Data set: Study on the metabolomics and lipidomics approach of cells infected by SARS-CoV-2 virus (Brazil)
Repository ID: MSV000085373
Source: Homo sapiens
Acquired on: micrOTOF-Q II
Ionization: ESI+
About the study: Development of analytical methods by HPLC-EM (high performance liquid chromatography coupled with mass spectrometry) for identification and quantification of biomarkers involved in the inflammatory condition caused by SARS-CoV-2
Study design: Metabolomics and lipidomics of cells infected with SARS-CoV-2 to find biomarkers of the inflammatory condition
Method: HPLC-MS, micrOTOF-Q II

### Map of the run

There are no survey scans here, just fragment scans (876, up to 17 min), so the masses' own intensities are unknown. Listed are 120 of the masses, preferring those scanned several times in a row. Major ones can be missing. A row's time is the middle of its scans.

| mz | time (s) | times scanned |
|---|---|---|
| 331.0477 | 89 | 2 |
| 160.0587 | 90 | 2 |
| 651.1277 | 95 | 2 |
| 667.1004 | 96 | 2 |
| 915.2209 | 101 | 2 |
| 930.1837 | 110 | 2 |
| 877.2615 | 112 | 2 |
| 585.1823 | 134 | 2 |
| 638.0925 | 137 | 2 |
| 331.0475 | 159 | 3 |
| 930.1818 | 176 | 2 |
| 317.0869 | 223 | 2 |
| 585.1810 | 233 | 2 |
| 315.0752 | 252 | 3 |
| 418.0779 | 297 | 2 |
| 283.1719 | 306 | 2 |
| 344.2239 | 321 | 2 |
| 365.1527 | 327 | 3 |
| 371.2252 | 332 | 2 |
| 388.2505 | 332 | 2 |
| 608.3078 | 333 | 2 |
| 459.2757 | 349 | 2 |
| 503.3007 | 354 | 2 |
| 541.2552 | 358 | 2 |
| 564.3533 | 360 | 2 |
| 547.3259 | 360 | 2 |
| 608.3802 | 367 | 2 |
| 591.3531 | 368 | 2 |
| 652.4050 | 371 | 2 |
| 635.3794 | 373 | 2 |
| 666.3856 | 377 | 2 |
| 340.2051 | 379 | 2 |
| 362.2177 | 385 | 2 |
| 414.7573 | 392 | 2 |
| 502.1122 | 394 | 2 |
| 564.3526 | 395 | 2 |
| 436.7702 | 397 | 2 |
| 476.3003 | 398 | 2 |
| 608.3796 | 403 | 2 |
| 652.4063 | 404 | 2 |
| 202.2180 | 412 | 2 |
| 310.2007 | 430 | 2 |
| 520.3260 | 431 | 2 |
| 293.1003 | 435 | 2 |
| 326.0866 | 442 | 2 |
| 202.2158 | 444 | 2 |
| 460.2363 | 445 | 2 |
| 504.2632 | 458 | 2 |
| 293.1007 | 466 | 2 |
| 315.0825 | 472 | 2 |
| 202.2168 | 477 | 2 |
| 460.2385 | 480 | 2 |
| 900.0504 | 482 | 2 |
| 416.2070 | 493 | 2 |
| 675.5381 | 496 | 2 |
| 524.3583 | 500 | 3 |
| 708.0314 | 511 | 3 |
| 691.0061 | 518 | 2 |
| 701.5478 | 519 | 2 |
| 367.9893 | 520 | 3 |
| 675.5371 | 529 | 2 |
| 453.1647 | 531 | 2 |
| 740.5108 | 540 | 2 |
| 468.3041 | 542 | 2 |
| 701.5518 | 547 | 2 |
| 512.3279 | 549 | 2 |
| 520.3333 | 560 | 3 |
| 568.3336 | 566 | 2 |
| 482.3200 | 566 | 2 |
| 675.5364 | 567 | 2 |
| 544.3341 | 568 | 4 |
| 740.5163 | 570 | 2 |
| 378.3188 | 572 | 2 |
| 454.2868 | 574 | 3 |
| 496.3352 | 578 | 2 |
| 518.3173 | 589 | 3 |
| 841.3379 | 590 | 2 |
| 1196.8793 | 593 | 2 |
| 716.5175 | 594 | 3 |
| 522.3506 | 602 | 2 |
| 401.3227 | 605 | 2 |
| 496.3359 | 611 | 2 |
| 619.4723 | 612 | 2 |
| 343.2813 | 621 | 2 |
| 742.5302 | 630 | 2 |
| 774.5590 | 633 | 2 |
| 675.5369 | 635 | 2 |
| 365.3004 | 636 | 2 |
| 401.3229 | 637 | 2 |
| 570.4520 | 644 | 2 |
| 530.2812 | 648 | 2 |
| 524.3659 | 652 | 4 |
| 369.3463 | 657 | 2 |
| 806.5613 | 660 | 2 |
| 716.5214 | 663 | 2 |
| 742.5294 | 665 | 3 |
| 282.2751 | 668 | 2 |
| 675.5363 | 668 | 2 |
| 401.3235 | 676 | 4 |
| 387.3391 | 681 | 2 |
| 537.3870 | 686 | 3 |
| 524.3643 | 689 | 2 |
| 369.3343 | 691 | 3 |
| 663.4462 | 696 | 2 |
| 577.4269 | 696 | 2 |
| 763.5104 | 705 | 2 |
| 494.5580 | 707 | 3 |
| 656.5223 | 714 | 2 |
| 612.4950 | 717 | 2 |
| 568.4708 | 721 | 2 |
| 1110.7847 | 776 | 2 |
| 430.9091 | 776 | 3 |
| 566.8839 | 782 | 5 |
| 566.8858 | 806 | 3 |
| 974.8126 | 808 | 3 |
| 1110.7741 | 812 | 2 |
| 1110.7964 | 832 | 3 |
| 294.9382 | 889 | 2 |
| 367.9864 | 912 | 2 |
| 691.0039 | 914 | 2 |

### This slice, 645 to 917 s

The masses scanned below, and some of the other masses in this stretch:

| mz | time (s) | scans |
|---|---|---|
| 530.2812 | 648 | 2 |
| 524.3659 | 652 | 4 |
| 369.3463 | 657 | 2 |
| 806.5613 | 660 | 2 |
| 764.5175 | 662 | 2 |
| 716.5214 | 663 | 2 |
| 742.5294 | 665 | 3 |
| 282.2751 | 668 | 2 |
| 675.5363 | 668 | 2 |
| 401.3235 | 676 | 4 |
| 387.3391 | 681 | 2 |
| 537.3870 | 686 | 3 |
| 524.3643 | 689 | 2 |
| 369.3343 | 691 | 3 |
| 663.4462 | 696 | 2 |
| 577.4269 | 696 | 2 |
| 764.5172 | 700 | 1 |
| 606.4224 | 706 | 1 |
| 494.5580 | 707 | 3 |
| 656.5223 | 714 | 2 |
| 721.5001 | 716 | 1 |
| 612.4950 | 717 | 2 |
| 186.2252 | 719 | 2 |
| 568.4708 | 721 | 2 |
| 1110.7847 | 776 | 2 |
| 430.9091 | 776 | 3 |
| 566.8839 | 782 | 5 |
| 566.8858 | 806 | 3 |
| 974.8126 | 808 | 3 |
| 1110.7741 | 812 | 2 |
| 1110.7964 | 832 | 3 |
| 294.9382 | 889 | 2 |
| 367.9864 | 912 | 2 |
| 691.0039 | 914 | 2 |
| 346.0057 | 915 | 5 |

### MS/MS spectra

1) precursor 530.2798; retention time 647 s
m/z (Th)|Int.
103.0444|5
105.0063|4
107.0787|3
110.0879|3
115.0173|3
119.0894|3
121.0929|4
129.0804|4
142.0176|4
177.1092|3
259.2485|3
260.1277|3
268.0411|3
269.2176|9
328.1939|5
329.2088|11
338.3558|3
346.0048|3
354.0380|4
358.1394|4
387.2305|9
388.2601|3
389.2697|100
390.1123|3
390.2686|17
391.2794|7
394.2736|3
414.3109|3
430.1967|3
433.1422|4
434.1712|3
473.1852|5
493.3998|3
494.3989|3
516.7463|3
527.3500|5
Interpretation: Tentative composition C26H45NO8P+. This scan alone may not settle the call. Estimated probability 0.68.
Peak formulas, by exact mass:
m/z 391.2794 C24H39O4+
m/z 389.2697 C24H37O4+
m/z 358.1394 C16H25NO6P+

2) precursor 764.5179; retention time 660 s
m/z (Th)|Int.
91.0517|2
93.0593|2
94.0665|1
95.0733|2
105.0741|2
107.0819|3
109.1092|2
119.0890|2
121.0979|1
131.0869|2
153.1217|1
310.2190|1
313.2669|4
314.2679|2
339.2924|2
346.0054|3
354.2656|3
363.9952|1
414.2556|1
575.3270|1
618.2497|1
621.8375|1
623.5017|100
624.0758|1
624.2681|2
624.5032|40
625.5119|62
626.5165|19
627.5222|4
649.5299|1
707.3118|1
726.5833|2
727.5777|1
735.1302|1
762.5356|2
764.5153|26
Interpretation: Lipid: PE 38:6 (C43H74NO8P, [M+H]+).
Peak formulas, by exact mass:
m/z 764.5153 C43H75NO8P+ (precursor)
m/z 623.5017 C41H67O4+

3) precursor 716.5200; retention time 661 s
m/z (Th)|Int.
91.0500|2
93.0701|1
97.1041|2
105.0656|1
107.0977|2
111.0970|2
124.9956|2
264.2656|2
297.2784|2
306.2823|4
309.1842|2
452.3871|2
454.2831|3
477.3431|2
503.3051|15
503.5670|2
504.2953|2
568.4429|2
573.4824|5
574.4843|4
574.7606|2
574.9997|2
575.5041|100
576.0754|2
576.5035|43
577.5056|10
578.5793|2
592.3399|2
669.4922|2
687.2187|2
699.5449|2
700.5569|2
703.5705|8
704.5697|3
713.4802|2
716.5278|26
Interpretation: Fragments are those of a phosphatidylethanolamine. Mass fits PE 34:2, C39H74NO8P, as [M+H]+.
Peak formulas, by exact mass:
m/z 575.5041 C37H67O4+
m/z 573.4824 C37H65O4+

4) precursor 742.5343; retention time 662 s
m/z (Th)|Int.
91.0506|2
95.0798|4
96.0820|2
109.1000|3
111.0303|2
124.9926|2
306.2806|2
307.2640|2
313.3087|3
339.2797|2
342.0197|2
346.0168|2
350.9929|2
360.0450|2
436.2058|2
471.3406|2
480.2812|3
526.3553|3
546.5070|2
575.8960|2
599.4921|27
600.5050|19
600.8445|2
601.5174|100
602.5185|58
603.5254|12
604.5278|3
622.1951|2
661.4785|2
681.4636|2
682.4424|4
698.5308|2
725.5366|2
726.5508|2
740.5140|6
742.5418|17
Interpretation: Lipid: PE 36:3 (C41H76NO8P, [M+H]+).
Peak formulas, by exact mass:
m/z 742.5418 C41H77NO8P+ (precursor)
m/z 601.5174 C39H69O4+
m/z 600.5050 C35H71NO4P+

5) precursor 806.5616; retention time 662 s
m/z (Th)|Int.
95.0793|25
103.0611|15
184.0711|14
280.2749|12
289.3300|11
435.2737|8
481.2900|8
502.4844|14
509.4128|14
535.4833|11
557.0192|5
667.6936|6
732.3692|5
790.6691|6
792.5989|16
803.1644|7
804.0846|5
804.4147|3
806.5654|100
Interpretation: [M+H]+ of PC 38:6, C46H80NO8P (rule-based lipid annotation). Sum composition; the individual chains are not resolved.
Peak formulas, by exact mass:
m/z 806.5654 C46H81NO8P+ (precursor)
m/z 481.2900 C23H46O8P+
m/z 184.0711 C5H15NO4P+

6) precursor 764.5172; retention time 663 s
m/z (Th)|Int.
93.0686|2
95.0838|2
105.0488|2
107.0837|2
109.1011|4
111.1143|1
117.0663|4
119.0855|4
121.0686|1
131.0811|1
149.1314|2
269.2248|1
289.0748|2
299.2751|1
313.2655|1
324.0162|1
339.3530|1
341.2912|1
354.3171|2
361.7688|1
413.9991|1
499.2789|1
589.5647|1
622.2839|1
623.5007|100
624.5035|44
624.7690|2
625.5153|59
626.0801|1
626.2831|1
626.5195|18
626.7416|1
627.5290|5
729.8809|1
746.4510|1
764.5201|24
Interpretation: [M+H]+ of PE 38:6, C43H74NO8P (rule-based lipid annotation).
Peak formulas, by exact mass:
m/z 764.5201 C43H75NO8P+ (precursor)
m/z 627.5290 C41H71O4+
m/z 625.5153 C41H69O4+
m/z 623.5007 C41H67O4+
m/z 119.0855 C9H11+

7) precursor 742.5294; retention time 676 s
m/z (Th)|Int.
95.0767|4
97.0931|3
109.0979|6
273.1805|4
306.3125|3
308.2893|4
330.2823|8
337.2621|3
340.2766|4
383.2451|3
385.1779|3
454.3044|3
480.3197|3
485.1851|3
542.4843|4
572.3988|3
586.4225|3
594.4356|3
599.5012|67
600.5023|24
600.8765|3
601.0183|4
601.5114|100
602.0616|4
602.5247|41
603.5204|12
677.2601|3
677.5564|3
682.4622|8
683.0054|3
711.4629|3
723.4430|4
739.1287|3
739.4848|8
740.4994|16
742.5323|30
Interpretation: PE 36:3, C41H76NO8P, [M+H]+; phosphatidylethanolamine by its class-specific fragments.
Peak formulas, by exact mass:
m/z 742.5323 C41H77NO8P+ (precursor)
m/z 602.5247 C35H73NO4P+
m/z 599.5012 C39H67O4+

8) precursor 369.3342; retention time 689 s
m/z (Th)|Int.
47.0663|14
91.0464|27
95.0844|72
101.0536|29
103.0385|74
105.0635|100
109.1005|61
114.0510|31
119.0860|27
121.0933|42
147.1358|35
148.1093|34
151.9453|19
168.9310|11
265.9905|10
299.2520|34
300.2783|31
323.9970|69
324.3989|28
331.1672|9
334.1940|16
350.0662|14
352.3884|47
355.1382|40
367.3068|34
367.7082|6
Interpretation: Small ions: 119.0860 C9H11+, 109.1005 C8H13+, 103.0385 C4H7O3+.

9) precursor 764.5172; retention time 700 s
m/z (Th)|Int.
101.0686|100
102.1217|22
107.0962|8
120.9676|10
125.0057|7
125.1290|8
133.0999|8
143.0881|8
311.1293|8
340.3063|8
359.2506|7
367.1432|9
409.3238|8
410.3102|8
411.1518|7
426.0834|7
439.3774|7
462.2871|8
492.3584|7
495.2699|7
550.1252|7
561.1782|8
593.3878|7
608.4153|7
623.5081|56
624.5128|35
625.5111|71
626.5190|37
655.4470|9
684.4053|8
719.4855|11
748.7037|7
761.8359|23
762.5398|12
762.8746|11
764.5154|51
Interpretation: Tentative composition C43H75NO8P+.

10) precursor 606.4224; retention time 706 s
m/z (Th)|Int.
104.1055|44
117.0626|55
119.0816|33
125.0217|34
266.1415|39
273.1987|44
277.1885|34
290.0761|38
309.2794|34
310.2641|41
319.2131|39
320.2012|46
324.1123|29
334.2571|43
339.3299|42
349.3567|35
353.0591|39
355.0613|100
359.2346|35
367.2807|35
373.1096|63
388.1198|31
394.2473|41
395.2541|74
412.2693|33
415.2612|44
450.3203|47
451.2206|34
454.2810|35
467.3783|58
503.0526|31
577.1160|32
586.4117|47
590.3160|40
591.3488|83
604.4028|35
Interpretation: Small ions: 104.1055 C5H14NO+. Possible markers: 104.1055 (choline).

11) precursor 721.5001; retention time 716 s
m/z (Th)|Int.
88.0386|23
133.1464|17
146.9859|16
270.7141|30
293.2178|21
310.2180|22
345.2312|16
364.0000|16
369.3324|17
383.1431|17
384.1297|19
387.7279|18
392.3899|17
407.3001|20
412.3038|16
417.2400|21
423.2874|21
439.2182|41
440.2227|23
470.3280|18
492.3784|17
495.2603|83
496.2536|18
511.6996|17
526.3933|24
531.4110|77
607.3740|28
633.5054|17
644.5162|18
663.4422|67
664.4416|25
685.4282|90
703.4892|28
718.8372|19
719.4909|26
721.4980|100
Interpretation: Tentative composition C44H70N2O4P+. This ion alone may not settle the call.

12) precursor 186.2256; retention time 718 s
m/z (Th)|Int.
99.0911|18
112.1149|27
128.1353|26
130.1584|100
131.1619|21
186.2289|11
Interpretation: No confident match or formula.

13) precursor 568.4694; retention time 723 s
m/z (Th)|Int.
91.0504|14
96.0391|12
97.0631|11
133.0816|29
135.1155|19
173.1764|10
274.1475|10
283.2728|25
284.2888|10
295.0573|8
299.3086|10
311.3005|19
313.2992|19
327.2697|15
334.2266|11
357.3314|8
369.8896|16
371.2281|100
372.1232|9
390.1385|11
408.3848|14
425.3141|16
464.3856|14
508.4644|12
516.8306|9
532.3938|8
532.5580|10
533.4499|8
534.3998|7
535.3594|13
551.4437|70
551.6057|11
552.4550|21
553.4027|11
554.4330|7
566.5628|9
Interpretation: Losses from the precursor: NH3 to 551.4437. Small ions: 173.1764 C8H21N4+.

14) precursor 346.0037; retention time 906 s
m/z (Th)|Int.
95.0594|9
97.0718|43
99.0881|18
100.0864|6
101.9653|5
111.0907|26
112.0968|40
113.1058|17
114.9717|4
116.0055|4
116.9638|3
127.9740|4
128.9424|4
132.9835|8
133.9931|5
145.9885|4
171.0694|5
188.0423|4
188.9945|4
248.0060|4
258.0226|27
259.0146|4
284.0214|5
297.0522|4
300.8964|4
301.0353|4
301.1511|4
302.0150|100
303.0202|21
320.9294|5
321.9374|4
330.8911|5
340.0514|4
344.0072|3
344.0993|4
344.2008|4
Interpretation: Losses from the precursor: CO2 to 302.0150. Small ions: 113.1058 C6H13N2+, 111.0907 C6H11N2+.

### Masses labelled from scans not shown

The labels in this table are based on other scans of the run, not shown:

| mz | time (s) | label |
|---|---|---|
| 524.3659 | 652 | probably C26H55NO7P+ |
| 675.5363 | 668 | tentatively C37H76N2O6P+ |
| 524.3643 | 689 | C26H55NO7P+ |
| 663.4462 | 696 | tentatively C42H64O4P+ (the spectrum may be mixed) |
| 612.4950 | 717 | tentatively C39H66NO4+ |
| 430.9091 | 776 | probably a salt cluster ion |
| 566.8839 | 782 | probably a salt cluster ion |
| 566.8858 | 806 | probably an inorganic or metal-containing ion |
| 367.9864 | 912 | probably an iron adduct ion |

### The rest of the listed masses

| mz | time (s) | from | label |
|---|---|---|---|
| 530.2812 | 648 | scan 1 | tentatively C26H45NO8P+ |
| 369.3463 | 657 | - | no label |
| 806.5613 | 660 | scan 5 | PC 38:6, C46H80NO8P [M+H]+ |
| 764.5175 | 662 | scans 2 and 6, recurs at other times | PE 38:6, C43H74NO8P [M+H]+ (perhaps background, or a peak's tail) |
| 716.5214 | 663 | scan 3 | PE 34:2, C39H74NO8P [M+H]+ |
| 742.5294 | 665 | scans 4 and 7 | PE 36:3, C41H76NO8P [M+H]+ |
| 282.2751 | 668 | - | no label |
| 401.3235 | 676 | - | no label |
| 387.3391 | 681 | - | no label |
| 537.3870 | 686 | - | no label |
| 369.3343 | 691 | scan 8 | no label |
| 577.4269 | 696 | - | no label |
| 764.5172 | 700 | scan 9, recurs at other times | tentatively C43H75NO8P+ (perhaps background, or a peak's tail) |
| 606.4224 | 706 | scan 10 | no label |
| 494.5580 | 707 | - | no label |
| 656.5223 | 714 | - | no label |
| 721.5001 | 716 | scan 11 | tentatively C44H70N2O4P+ |
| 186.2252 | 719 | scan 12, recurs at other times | no label (perhaps background, or a peak's tail) |
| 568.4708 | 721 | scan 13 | no label |
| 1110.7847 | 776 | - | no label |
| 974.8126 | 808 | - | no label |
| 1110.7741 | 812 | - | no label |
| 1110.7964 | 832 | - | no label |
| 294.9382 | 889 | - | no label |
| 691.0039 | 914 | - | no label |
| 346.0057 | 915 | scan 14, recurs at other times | no label (perhaps background, or a peak's tail) |